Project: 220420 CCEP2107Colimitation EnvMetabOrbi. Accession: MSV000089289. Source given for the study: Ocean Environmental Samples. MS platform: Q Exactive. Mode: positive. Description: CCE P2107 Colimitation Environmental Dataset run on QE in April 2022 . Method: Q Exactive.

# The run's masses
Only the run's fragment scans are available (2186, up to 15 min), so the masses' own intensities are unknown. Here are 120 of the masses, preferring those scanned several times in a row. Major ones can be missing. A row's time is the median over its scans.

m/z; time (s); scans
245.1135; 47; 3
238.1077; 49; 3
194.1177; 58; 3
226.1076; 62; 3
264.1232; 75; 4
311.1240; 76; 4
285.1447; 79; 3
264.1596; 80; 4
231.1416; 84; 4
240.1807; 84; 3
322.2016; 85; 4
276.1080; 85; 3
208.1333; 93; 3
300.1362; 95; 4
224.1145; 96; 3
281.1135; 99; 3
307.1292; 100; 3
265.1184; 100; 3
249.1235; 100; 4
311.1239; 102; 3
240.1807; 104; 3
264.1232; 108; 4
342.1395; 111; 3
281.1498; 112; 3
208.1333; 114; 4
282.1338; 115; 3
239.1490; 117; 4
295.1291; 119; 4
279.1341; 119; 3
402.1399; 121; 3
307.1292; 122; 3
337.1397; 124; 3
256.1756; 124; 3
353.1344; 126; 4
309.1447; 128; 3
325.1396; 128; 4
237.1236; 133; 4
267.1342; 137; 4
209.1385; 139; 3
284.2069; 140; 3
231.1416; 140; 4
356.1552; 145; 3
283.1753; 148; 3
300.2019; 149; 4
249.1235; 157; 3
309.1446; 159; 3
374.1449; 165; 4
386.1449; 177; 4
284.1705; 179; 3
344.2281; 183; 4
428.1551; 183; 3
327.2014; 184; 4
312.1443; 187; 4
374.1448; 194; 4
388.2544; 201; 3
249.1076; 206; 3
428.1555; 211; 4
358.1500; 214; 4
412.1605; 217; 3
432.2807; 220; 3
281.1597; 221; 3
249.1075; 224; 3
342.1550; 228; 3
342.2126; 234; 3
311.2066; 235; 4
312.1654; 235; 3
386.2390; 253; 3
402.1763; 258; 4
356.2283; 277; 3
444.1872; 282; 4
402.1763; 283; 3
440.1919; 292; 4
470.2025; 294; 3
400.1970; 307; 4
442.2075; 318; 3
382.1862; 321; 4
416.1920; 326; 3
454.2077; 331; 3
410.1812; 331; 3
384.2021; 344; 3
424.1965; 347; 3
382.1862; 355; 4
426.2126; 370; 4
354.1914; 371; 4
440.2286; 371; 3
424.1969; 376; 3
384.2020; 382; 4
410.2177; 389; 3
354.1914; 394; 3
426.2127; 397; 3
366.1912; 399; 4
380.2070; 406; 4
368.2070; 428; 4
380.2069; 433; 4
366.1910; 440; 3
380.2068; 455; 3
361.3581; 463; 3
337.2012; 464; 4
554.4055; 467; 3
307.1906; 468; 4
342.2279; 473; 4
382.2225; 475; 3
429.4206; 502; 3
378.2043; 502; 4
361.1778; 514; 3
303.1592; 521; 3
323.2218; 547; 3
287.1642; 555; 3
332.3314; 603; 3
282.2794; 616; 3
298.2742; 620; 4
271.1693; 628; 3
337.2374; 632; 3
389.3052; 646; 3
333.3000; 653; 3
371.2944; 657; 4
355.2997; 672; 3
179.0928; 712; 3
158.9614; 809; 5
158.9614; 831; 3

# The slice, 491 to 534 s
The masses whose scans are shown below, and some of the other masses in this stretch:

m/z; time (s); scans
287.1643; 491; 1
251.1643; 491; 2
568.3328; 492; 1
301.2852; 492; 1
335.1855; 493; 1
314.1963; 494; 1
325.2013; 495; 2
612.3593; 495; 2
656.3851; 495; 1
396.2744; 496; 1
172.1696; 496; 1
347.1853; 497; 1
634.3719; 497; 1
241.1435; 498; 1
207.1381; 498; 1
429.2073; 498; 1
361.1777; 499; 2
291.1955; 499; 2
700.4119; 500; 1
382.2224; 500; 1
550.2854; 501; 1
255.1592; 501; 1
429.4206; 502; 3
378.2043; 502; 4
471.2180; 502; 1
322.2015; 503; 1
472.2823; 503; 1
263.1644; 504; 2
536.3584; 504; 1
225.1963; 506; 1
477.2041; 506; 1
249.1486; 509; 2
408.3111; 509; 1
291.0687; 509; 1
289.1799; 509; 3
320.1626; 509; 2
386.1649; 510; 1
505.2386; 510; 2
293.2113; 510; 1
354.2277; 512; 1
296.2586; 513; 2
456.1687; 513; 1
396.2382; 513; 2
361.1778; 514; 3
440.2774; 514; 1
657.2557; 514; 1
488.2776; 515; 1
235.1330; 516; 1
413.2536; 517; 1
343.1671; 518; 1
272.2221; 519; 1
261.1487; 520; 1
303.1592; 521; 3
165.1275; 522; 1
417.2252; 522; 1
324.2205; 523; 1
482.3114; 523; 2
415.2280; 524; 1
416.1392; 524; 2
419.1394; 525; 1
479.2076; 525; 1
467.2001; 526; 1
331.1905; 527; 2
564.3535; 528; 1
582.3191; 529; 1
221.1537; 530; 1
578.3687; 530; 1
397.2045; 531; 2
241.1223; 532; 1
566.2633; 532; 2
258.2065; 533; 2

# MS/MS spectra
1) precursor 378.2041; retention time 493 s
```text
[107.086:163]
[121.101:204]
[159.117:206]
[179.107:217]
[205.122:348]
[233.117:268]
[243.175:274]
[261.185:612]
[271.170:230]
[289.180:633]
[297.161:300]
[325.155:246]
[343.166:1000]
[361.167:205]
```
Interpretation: Ion formula probably C18H33ClNO5+. Estimated probability 0.76.
Annotated peaks: 297.161 C17H26ClO2+ | 261.185 C17H25O2+ | 243.175 C17H23O+ | 205.122 C13H17O2+ | 179.107 C11H15O2+ | 159.117 C12H15+ | 121.101 C9H13+ | 107.086 C8H11+

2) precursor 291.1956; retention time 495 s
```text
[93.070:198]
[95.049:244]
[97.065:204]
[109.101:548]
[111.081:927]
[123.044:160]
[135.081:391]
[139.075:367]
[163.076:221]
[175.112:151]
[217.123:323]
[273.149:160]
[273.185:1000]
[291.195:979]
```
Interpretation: Ion formula C18H27O3+; adduct and structure open. Estimated probability 1.00.
Annotated peaks: 291.195 C18H27O3+ precursor | 273.185 C18H25O2+ (loss of H2O) | 217.123 C14H17O2+ (loss of C4H10O) | 175.112 C12H15O+ (loss of C6H12O2) | 163.076 C10H11O2+ (loss of C8H16O) | 139.075 C8H11O2+ (loss of C10H16O) | 135.081 C9H11O+ (loss of C9H16O2) | 123.044 C7H7O2+ (loss of C11H20O) | 111.081 C7H11O+ (loss of C11H16O2) | 109.101 C8H13+ (loss of C10H14O3) | 97.065 C6H9O+ (loss of C12H18O2) | 95.049 C6H7O+ (loss of C12H20O2) | 93.070 C7H9+ (loss of C11H18O3)

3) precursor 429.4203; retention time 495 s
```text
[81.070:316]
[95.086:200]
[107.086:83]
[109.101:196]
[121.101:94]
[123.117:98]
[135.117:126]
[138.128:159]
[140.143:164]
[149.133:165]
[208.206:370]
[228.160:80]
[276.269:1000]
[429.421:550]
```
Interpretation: [M+H]+ of C29H52N2; a weak lead is CC(C)=CCNCCCCN(CC=C(C)C)CC1C(C)=CCC2C(C)(C)CCCC12C or something close to it. Estimated probability 0.51.
Possible structures for C29H52N2 [M+H]+ (probability): CC(C)=CCNCCCCN(CC=C(C)C)CC1C(C)=CCC2C(C)(C)CCCC12C, p=0.19 | CC(C)=CCCC(C)=CCCC(C)=CCNCCCCNCC=C(C)CCC=C(C)C (in silico), p=0.10 | not listed, p=0.71
Annotated peaks: 429.421 C29H53N2+ precursor | 276.269 C19H34N+ (loss of C10H19N) | 208.206 C14H26N+ | 149.133 C11H17+ | 140.143 C9H18N+ | 138.128 C9H16N+ | 135.117 C10H15+ | 123.117 C9H15+ | 121.101 C9H13+ | 109.101 C8H13+ | 107.086 C8H11+ | 95.086 C7H11+ | 81.070 C6H9+

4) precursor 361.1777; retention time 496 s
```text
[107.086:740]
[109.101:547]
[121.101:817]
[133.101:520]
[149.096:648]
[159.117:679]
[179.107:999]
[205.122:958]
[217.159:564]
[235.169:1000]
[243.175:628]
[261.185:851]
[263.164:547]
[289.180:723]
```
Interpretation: Ion formula probably C18H30ClO5+. Another ion of the same compound would help confirm this. Estimated probability 0.70.
Annotated peaks: 289.180 C18H25O3+ | 263.164 C16H23O3+ | 261.185 C17H25O2+ | 243.175 C17H23O+ | 235.169 C15H23O2+ (loss of C3H7ClO3) | 217.159 C15H21O+ | 179.107 C11H15O2+ (loss of C7H15ClO3) | 159.117 C12H15+ | 149.096 C10H13O+ | 133.101 C10H13+ | 121.101 C9H13+ | 109.101 C8H13+ | 107.086 C8H11+

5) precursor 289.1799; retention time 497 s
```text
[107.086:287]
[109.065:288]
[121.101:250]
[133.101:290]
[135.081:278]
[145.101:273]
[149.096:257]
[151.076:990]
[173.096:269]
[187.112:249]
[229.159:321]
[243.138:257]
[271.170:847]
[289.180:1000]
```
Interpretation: Ion formula C18H25O3+; adduct and structure open. Estimated probability 1.00.
Annotated peaks: 289.180 C18H25O3+ precursor | 271.170 C18H23O2+ (loss of H2O) | 243.138 C16H19O2+ (loss of C2H6O) | 229.159 C16H21O+ (loss of C2H4O2) | 187.112 C13H15O+ (loss of C5H10O2) | 173.096 C12H13O+ (loss of C6H12O2) | 151.076 C9H11O2+ (loss of C9H14O) | 149.096 C10H13O+ (loss of C8H12O2) | 135.081 C9H11O+ (loss of C9H14O2) | 133.101 C10H13+ (loss of C8H12O3) | 121.101 C9H13+ (loss of C9H12O3) | 109.065 C7H9O+ (loss of C11H16O2) | 107.086 C8H11+ (loss of C10H14O3)

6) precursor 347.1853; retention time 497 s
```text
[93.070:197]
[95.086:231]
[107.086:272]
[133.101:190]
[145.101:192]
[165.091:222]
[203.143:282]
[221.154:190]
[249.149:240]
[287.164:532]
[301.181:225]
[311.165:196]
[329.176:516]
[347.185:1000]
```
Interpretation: Ion formula C20H27O5+; adduct and structure open. Estimated probability 1.00.
Annotated peaks: 347.185 C20H27O5+ precursor | 329.176 C20H25O4+ (loss of H2O) | 311.165 C20H23O3+ (loss of 2 H2O) | 301.181 C19H25O3+ (loss of CH2O2) | 287.164 C18H23O3+ (loss of C2H4O2) | 249.149 C15H21O3+ (loss of C5H6O2) | 221.154 C14H21O2+ (loss of C6H6O3) | 203.143 C14H19O+ (loss of C6H8O4) | 165.091 C10H13O2+ (loss of C10H14O3) | 133.101 C10H13+ | 107.086 C8H11+ | 95.086 C7H11+ | 93.070 C7H9+

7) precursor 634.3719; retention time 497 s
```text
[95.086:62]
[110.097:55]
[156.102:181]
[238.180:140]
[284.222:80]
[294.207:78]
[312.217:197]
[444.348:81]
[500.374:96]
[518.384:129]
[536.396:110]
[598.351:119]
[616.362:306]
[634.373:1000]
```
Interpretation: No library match. Candidate ion formulas, none certain: C36H53NNaO7+ 0.53; C33H57KNO8+ 0.46. Top candidate: [M+Na]+ of C36H53NO7. Assuming C36H53NNaO7+: fragment formulas: 616.362 C36H51NNaO6+, 500.374 C31H50NO4+, 444.348 C28H46NO3+, 312.217 C17H30NO4+, 294.207 C17H28NO3+, 284.222 C16H30NO3+, 238.180 C14H24NO2+, 156.102 C8H14NO2+, 110.097 C7H12N+, 95.086 C7H11+. Neutral losses: H2O to 616.362, 2 H2O to 598.351.

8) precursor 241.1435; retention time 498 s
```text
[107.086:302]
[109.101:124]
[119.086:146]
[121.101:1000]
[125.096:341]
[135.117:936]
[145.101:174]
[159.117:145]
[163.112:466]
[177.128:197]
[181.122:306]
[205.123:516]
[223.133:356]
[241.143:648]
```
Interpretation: C13H21O4+; most likely C13H20O4 as [M+H]+. No structure assigned. Estimated probability 0.96.
Annotated peaks: 241.143 C13H21O4+ precursor | 223.133 C13H19O3+ (loss of H2O) | 205.123 C13H17O2+ (loss of 2 H2O) | 181.122 C11H17O2+ (loss of C2H4O2) | 177.128 C12H17O+ (loss of CH2O2 + H2O) | 163.112 C11H15O+ (loss of C2H6O3) | 159.117 C12H15+ | 135.117 C10H15+ (loss of C3H6O4) | 125.096 C8H13O+ (loss of C5H8O3) | 121.101 C9H13+ (loss of C4H8O4) | 119.086 C9H11+ (loss of C4H10O4) | 109.101 C8H13+ (loss of C5H8O4) | 107.086 C8H11+ (loss of C5H10O4)

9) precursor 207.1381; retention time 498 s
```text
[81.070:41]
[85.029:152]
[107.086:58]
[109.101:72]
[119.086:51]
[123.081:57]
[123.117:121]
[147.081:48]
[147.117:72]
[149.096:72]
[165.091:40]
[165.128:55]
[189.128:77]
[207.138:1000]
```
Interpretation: Ion formula C13H19O2+; adduct and structure open. Estimated probability 0.99.
Annotated peaks: 207.138 C13H19O2+ precursor | 189.128 C13H17O+ (loss of H2O) | 165.128 C11H17O+ (loss of C2H2O) | 165.091 C10H13O2+ (loss of C3H6) | 149.096 C10H13O+ (loss of C3H6O) | 147.117 C11H15+ (loss of C2H4O2) | 147.081 C10H11O+ (loss of C3H8O) | 123.117 C9H15+ (loss of C4H4O2) | 123.081 C8H11O+ (loss of C5H8O) | 119.086 C9H11+ (loss of C4H8O2) | 109.101 C8H13+ (loss of C5H6O2) | 107.086 C8H11+ (loss of C5H8O2) | 85.029 C4H5O2+ (loss of C9H14) | 81.070 C6H9+ (loss of C7H10O2)

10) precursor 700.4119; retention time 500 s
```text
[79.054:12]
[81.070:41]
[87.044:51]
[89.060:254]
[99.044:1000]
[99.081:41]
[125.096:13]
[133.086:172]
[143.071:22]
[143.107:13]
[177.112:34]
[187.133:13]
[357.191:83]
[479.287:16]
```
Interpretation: C32H62NO15+; most likely C32H58O15 as [M+NH4]+. No structure assigned. Estimated probability 0.99.
Annotated peaks: 357.191 C18H29O7+ | 133.086 C6H13O3+ | 99.081 C6H11O+ | 99.044 C5H7O2+ | 89.060 C4H9O2+ | 87.044 C4H7O2+ | 81.070 C6H9+

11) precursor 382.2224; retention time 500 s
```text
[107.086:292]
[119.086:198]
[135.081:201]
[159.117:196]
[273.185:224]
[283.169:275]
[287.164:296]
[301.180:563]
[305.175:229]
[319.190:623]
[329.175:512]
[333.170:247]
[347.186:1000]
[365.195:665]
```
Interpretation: C20H32NO6+; most likely C20H28O6 as [M+NH4]+. No structure assigned. Estimated probability 0.95.
Annotated peaks: 365.195 C20H29O6+ (loss of NH3) | 347.186 C20H27O5+ (loss of H2O + NH3) | 333.170 C19H25O5+ | 329.175 C20H25O4+ (loss of 2 H2O + NH3) | 319.190 C19H27O4+ (loss of CH5NO2) | 305.175 C18H25O4+ (loss of C2H7NO2) | 301.180 C19H25O3+ | 287.164 C18H23O3+ | 283.169 C19H23O2+ | 273.185 C18H25O2+ (loss of C2H7NO4) | 159.117 C12H15+ | 135.081 C9H11O+ | 119.086 C9H11+ | 107.086 C8H11+

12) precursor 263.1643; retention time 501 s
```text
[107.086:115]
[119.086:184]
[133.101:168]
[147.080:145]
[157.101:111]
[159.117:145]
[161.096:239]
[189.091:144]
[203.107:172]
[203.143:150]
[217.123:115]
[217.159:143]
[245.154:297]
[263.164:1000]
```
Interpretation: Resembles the [M+H-H2O]+ spectrum of artemisinin (CC1CCC2C(C)C(=O)OC3OC4(C)CCC1C32OO4, m/z 265.1434); the precursor differs by +CH2 -O. Ion formula C16H23O3+. Treat the relationship as a lead only.
Annotated peaks: 263.164 C16H23O3+ precursor | 245.154 C16H21O2+ (loss of H2O) | 217.159 C15H21O+ (loss of CH2O2) | 203.143 C14H19O+ (loss of C2H4O2) | 189.091 C12H13O2+ (loss of C4H10O) | 161.096 C11H13O+ (loss of C5H10O2) | 159.117 C12H15+ (loss of C4H8O3) | 157.101 C12H13+ (loss of C4H10O3) | 147.080 C10H11O+ (loss of C6H12O2) | 133.101 C10H13+ (loss of C6H10O3) | 119.086 C9H11+ (loss of C7H12O3) | 107.086 C8H11+ (loss of C8H12O3)

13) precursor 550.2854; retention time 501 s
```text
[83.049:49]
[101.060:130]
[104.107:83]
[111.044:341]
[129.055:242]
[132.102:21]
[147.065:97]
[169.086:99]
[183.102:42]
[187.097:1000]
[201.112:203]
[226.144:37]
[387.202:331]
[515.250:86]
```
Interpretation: C25H44NO12+; most likely C25H40O12 as [M+NH4]+. No structure assigned. Estimated probability 0.97. Likely class: Carboxylic acids and derivatives.
Annotated peaks: 515.250 C25H39O11+ (loss of H2O + NH3) | 387.202 C19H31O8+ (loss of C6H13NO4) | 201.112 C10H17O4+ | 187.097 C9H15O4+ | 183.102 C10H15O3+ | 169.086 C9H13O3+ | 147.065 C6H11O4+ | 129.055 C6H9O3+ | 111.044 C6H7O2+ | 101.060 C5H9O2+ | 83.049 C5H7O+

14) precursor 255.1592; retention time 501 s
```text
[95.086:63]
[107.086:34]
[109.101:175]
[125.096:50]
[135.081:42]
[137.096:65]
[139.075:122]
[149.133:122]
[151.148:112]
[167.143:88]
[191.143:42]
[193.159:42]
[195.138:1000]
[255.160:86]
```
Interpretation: Ion formula C14H23O4+; adduct and structure open. Estimated probability 0.99.
Annotated peaks: 255.160 C14H23O4+ precursor | 195.138 C12H19O2+ (loss of C2H4O2) | 193.159 C13H21O+ (loss of CH2O3) | 191.143 C13H19O+ (loss of CH2O2 + H2O) | 167.143 C11H19O+ (loss of C3H4O3) | 151.148 C11H19+ (loss of C3H4O4) | 149.133 C11H17+ (loss of C3H6O4) | 139.075 C8H11O2+ (loss of C6H12O2) | 137.096 C9H13O+ (loss of C5H10O3) | 135.081 C9H11O+ (loss of C5H12O3) | 125.096 C8H13O+ (loss of C6H10O3) | 109.101 C8H13+ (loss of C6H10O4) | 95.086 C7H11+ (loss of C7H12O4)

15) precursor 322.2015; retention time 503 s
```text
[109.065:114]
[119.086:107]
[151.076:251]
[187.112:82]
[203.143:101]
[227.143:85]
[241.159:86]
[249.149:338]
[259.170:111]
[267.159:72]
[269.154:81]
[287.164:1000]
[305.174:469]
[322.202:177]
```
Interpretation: C18H28NO4+; most likely C18H24O4 as [M+NH4]+. No structure assigned. Estimated probability 0.94.
Possible structures for C18H24O4 [M+NH4]+ (probability): CC1=CC(=O)C(C)(CCC(=O)O)C2C3CC4CC12CC4(C)O3, p=0.14 | CC(C=CC1(O)C(C)=C(C2CC2)C(=O)CC1(C)C)=CC(=O)O, p=0.13 | C=CCC1=C(C)C(O)(C=CC(C)=CC(=O)O)C(C)(C)CC1=O, p=0.06 | CC12CCC34CC3(CC(=O)O)C(=O)CCC4C1(C)CCC2=O, p=0.06 | not listed, p=0.61
Annotated peaks: 322.202 C18H28NO4+ precursor | 305.174 C18H25O4+ (loss of NH3) | 287.164 C18H23O3+ (loss of H2O + NH3) | 269.154 C18H21O2+ (loss of 2 H2O + NH3) | 267.159 C15H23O4+ (loss of C3H5N) | 259.170 C17H23O2+ (loss of CH5NO2) | 249.149 C15H21O3+ (loss of C3H7NO) | 241.159 C17H21O+ | 227.143 C16H19O+ | 203.143 C14H19O+ (loss of C4H9NO3) | 187.112 C13H15O+ (loss of C5H13NO3) | 151.076 C9H11O2+ (loss of C9H17NO2) | 119.086 C9H11+ | 109.065 C7H9O+

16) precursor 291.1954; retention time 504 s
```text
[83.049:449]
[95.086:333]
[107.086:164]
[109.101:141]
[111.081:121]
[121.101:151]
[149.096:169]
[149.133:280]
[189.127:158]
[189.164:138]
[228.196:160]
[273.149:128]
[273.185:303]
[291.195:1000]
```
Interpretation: Ion formula C18H27O3+; adduct and structure open. Estimated probability 1.00.
Annotated peaks: 291.195 C18H27O3+ precursor | 273.185 C18H25O2+ (loss of H2O) | 189.164 C14H21+ (loss of C4H6O3) | 189.127 C13H17O+ (loss of C5H10O2) | 149.133 C11H17+ (loss of C7H10O3) | 149.096 C10H13O+ (loss of C8H14O2) | 121.101 C9H13+ (loss of C9H14O3) | 111.081 C7H11O+ (loss of C11H16O2) | 109.101 C8H13+ (loss of C10H14O3) | 107.086 C8H11+ (loss of C10H16O3) | 95.086 C7H11+ (loss of C11H16O3) | 83.049 C5H7O+

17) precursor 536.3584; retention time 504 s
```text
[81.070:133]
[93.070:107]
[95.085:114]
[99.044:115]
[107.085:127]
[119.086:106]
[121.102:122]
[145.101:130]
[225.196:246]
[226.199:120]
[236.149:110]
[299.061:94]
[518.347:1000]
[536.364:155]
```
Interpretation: Ion formula C30H50NO7+; adduct and structure open. Estimated probability 0.99.
Annotated peaks: 536.364 C30H50NO7+ precursor | 518.347 C30H48NO6+ (loss of H2O) | 236.149 C10H22NO5+ | 121.102 C9H13+ | 119.086 C9H11+ | 107.085 C8H11+ | 99.044 C5H7O2+ | 95.085 C7H11+ | 93.070 C7H9+ | 81.070 C6H9+

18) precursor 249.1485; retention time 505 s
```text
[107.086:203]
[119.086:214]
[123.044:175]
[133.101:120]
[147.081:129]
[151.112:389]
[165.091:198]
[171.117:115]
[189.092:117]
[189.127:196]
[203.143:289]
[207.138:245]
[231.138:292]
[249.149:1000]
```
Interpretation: Ion formula C15H21O3+; adduct and structure open. Estimated probability 1.00.
Annotated peaks: 249.149 C15H21O3+ precursor | 231.138 C15H19O2+ (loss of H2O) | 207.138 C13H19O2+ (loss of C2H2O) | 203.143 C14H19O+ (loss of CH2O2) | 189.127 C13H17O+ (loss of C2H4O2) | 189.092 C12H13O2+ (loss of C3H8O) | 171.117 C13H15+ (loss of C2H6O3) | 165.091 C10H13O2+ (loss of C5H8O) | 151.112 C10H15O+ (loss of C5H6O2) | 147.081 C10H11O+ (loss of C5H10O2) | 133.101 C10H13+ (loss of C5H8O3) | 123.044 C7H7O2+ (loss of C8H14O) | 119.086 C9H11+ (loss of C6H10O3) | 107.086 C8H11+ (loss of C7H10O3)

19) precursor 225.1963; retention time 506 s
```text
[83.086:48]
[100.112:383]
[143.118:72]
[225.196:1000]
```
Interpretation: [M+H]+ of C13H24N2O: Dicyclohexylurea, O=C(NC1CCCCC1)NC1CCCCC1. Estimated probability 0.98.
Possible structures for C13H24N2O [M+H]+ (probability): Dicyclohexylurea, O=C(NC1CCCCC1)NC1CCCCC1, p=0.98 | not listed, p=0.02
Annotated peaks: 225.196 C13H25N2O+ precursor | 143.118 C7H15N2O+ (piece *NC(=O)NC1CCCCC1) | 100.112 C6H14N+ (piece *NC1CCCCC1) | 83.086 C6H11+ (piece *C1CCCCC1)

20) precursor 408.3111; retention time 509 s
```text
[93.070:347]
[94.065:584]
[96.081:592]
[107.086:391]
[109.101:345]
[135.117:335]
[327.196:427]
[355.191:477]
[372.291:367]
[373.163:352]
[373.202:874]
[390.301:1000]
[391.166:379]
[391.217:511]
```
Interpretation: Ion formula C24H42NO4+; adduct and structure open. Estimated probability 0.99.
Annotated peaks: 390.301 C24H40NO3+ (loss of H2O) | 372.291 C24H38NO2+ (loss of 2 H2O) | 135.117 C10H15+ | 109.101 C8H13+ | 107.086 C8H11+ | 96.081 C6H10N+ | 94.065 C6H8N+ | 93.070 C7H9+

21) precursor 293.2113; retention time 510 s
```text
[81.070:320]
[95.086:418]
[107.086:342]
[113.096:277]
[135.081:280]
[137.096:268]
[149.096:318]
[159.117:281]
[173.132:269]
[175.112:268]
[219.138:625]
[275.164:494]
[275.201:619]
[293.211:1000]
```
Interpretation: Ion formula C18H29O3+; adduct and structure open. Estimated probability 0.99.
Annotated peaks: 293.211 C18H29O3+ precursor | 275.201 C18H27O2+ (loss of H2O) | 219.138 C14H19O2+ (loss of C4H10O) | 175.112 C12H15O+ (loss of C6H14O2) | 173.132 C13H17+ (loss of C5H12O3) | 159.117 C12H15+ (loss of C6H14O3) | 149.096 C10H13O+ (loss of C8H16O2) | 137.096 C9H13O+ (loss of C9H16O2) | 135.081 C9H11O+ (loss of C9H18O2) | 113.096 C7H13O+ (loss of C11H16O2) | 107.086 C8H11+ (loss of C10H18O3) | 95.086 C7H11+ (loss of C11H18O3) | 81.070 C6H9+

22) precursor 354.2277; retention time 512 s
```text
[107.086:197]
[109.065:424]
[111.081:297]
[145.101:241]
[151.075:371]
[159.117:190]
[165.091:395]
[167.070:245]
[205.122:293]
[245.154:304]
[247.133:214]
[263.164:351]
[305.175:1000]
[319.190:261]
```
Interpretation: C19H32NO5+; most likely C19H28O5 as [M+NH4]+. No structure assigned. Estimated probability 0.98.
Annotated peaks: 319.190 C19H27O4+ (loss of H2O + NH3) | 305.175 C18H25O4+ | 263.164 C16H23O3+ (loss of C3H9NO2) | 245.154 C16H21O2+ | 205.122 C13H17O2+ (loss of C6H15NO3) | 167.070 C9H11O3+ (loss of C10H21NO2) | 165.091 C10H13O2+ (loss of C9H19NO3) | 159.117 C12H15+ (loss of C7H17NO5) | 151.075 C9H11O2+ | 111.081 C7H11O+ | 109.065 C7H9O+ | 107.086 C8H11+

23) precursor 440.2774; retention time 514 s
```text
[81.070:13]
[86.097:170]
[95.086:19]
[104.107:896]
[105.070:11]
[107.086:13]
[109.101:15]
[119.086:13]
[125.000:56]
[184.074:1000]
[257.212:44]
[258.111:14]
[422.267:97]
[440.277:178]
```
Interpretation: Fragments are those of a lysophosphatidylcholine. Mass fits LPC 12:0, C20H42NO7P, as [M+H]+. The spectrum gives chain length, not branching or attachment site.
Annotated peaks: 440.277 C20H43NO7P+ precursor | 422.267 C20H41NO6P+ (loss of H2O) | 257.212 C15H29O3+ (loss of C5H14NO4P) | 184.074 C5H15NO4P+ | 125.000 C2H6O4P+ | 104.107 C5H14NO+ | 86.097 C5H12N+

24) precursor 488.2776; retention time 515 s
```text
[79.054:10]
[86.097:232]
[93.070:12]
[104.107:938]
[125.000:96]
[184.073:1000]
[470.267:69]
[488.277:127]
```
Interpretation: lysophosphatidylcholine; LPC 16:4; C24H42NO7P; [M+H]+. The chain is known only by its carbons and double bonds.
Annotated peaks: 488.277 C24H43NO7P+ precursor | 470.267 C24H41NO6P+ (loss of H2O) | 184.073 C5H15NO4P+ | 125.000 C2H6O4P+ | 104.107 C5H14NO+ | 86.097 C5H12N+

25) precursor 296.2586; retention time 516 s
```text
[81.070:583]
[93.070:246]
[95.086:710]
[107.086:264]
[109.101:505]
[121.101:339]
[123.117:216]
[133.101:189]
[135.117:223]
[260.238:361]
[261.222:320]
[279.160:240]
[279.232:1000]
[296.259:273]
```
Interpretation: Ion formula C18H34NO2+; adduct and structure open. Estimated probability 1.00.
Annotated peaks: 296.259 C18H34NO2+ precursor | 279.232 C18H31O2+ (loss of NH3) | 261.222 C18H29O+ (loss of H2O + NH3) | 260.238 C18H30N+ (loss of 2 H2O) | 135.117 C10H15+ (loss of C8H19NO2) | 133.101 C10H13+ | 123.117 C9H15+ (loss of C9H19NO2) | 121.101 C9H13+ (loss of C9H21NO2) | 109.101 C8H13+ (loss of C10H21NO2) | 107.086 C8H11+ (loss of C10H23NO2) | 95.086 C7H11+ | 93.070 C7H9+ | 81.070 C6H9+

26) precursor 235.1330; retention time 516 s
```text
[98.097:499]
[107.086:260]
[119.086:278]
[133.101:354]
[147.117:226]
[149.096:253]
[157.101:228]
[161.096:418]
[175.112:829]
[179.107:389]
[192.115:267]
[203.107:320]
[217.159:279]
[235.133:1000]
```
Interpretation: Ion formula C14H19O3+; adduct and structure open. Estimated probability 1.00.
Annotated peaks: 235.133 C14H19O3+ precursor | 203.107 C13H15O2+ (loss of CH4O) | 192.115 C12H16O2+• | 179.107 C11H15O2+ (loss of C3H4O) | 175.112 C12H15O+ (loss of C2H4O2) | 161.096 C11H13O+ (loss of C3H6O2) | 157.101 C12H13+ (loss of C2H6O3) | 149.096 C10H13O+ (loss of C4H6O2) | 147.117 C11H15+ (loss of C3H4O3) | 133.101 C10H13+ (loss of C4H6O3) | 119.086 C9H11+ (loss of C5H8O3) | 107.086 C8H11+ (loss of C6H8O3)

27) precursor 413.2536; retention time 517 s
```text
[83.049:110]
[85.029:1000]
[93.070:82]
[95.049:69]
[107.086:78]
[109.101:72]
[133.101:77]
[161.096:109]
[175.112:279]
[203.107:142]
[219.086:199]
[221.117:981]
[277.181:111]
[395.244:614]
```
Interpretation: Ion formula probably C22H37O7+. Estimated probability 0.80.
Annotated peaks: 395.244 C22H35O6+ (loss of H2O) | 277.181 C17H25O3+ (loss of C5H12O4) | 221.117 C13H17O3+ (loss of C9H20O4) | 219.086 C9H15O6+ (loss of C13H22O) | 203.107 C13H15O2+ | 175.112 C12H15O+ | 161.096 C11H13O+ | 133.101 C10H13+ | 109.101 C8H13+ | 107.086 C8H11+ | 95.049 C6H7O+ | 93.070 C7H9+ | 85.029 C4H5O2+ | 83.049 C5H7O+

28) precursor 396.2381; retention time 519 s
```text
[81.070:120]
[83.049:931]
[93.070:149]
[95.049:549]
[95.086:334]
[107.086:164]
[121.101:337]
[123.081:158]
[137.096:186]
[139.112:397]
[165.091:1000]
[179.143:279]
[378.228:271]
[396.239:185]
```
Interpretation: Ion formula C21H34NO6+; adduct and structure open. Estimated probability 1.00.
Annotated peaks: 396.239 C21H34NO6+ precursor | 378.228 C21H32NO5+ (loss of H2O) | 179.143 C12H19O+ | 165.091 C10H13O2+ | 139.112 C9H15O+ | 137.096 C9H13O+ | 123.081 C8H11O+ | 121.101 C9H13+ | 107.086 C8H11+ | 95.086 C7H11+ | 95.049 C6H7O+ | 93.070 C7H9+ | 83.049 C5H7O+ | 81.070 C6H9+

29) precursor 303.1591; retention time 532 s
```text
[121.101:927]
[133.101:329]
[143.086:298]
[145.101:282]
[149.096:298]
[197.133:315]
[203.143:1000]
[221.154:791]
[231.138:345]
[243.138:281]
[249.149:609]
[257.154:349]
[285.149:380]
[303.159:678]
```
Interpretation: Ion formula C18H23O4+; adduct and structure open. Estimated probability 0.99.
Annotated peaks: 303.159 C18H23O4+ precursor | 285.149 C18H21O3+ (loss of H2O) | 257.154 C17H21O2+ (loss of CH2O2) | 249.149 C15H21O3+ (loss of C3H2O) | 243.138 C16H19O2+ (loss of C2H4O2) | 231.138 C15H19O2+ (loss of C3H4O2) | 221.154 C14H21O2+ (loss of C4H2O2) | 203.143 C14H19O+ (loss of C4H4O3) | 197.133 C15H17+ (loss of C3H6O4) | 149.096 C10H13O+ (loss of C8H10O3) | 143.086 C11H11+ (loss of C7H12O4) | 133.101 C10H13+ (loss of C8H10O4) | 121.101 C9H13+ (loss of C9H10O4)

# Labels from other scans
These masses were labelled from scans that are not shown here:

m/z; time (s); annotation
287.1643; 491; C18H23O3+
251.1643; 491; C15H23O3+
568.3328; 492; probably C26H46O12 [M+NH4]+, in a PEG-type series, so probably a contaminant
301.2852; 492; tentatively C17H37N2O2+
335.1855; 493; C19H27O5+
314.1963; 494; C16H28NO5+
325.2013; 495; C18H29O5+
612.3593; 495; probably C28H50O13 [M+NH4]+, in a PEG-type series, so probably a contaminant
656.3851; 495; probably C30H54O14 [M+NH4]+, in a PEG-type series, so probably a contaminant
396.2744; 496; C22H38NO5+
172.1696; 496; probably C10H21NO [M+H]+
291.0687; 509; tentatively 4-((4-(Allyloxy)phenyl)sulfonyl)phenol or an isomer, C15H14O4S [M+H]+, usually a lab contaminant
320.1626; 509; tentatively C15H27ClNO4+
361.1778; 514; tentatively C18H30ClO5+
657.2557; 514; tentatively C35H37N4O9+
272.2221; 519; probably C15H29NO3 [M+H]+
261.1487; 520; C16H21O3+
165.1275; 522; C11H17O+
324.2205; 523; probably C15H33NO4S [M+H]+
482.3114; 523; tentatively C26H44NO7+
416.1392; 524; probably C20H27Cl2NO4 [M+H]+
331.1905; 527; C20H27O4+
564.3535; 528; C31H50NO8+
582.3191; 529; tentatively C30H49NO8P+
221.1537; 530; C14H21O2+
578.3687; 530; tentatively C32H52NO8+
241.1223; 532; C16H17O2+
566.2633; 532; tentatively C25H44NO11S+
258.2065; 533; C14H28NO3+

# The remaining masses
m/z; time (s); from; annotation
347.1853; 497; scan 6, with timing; probably [M+H-H2O]+ of the molecule that gives 382.2224 (C20H28O6)
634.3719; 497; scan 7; not assigned
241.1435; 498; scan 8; probably C13H20O4 [M+H]+
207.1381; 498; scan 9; C13H19O2+
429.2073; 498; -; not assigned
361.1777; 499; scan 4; tentatively C18H30ClO5+
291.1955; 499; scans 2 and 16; C18H27O3+
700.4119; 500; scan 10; probably C32H58O15 [M+NH4]+, in a PEG-type series, so probably a contaminant
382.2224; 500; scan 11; probably C20H28O6 [M+NH4]+
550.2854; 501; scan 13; probably C25H40O12 [M+NH4]+
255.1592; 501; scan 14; C14H23O4+
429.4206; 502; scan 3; tentatively CC(C)=CCNCCCCN(CC=C(C)C)CC1C(C)=CCC2C(C)(C)CCCC12C or an isomer, C29H52N2 [M+H]+
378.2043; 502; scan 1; tentatively C18H33ClNO5+
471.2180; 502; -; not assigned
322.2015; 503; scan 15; probably C18H24O4 [M+NH4]+
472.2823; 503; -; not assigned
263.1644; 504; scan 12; C16H23O3+
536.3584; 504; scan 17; C30H50NO7+
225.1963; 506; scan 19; Dicyclohexylurea, C13H24N2O [M+H]+, usually a lab contaminant
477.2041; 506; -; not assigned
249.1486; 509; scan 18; C15H21O3+
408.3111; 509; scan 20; C24H42NO4+
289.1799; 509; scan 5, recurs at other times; C18H25O3+ (perhaps background, or a peak's tail)
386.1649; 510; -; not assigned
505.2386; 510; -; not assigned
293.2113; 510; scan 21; C18H29O3+
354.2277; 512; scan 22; probably C19H28O5 [M+NH4]+
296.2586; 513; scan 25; C18H34NO2+
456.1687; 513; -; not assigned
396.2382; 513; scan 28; C21H34NO6+
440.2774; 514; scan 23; LPC 12:0, C20H42NO7P [M+H]+
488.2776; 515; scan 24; LPC 16:4, C24H42NO7P [M+H]+
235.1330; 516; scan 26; C14H19O3+
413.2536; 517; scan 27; tentatively C22H37O7+
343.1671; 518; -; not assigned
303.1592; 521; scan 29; C18H23O4+
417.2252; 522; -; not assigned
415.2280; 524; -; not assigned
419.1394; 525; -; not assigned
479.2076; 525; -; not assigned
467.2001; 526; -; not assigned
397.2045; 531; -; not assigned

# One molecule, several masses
- At 500 s, 2 masses probably come from one molecule, C20H28O6: 382.2224 [M+NH4]+ and 347.1853 [M+H-H2O]+.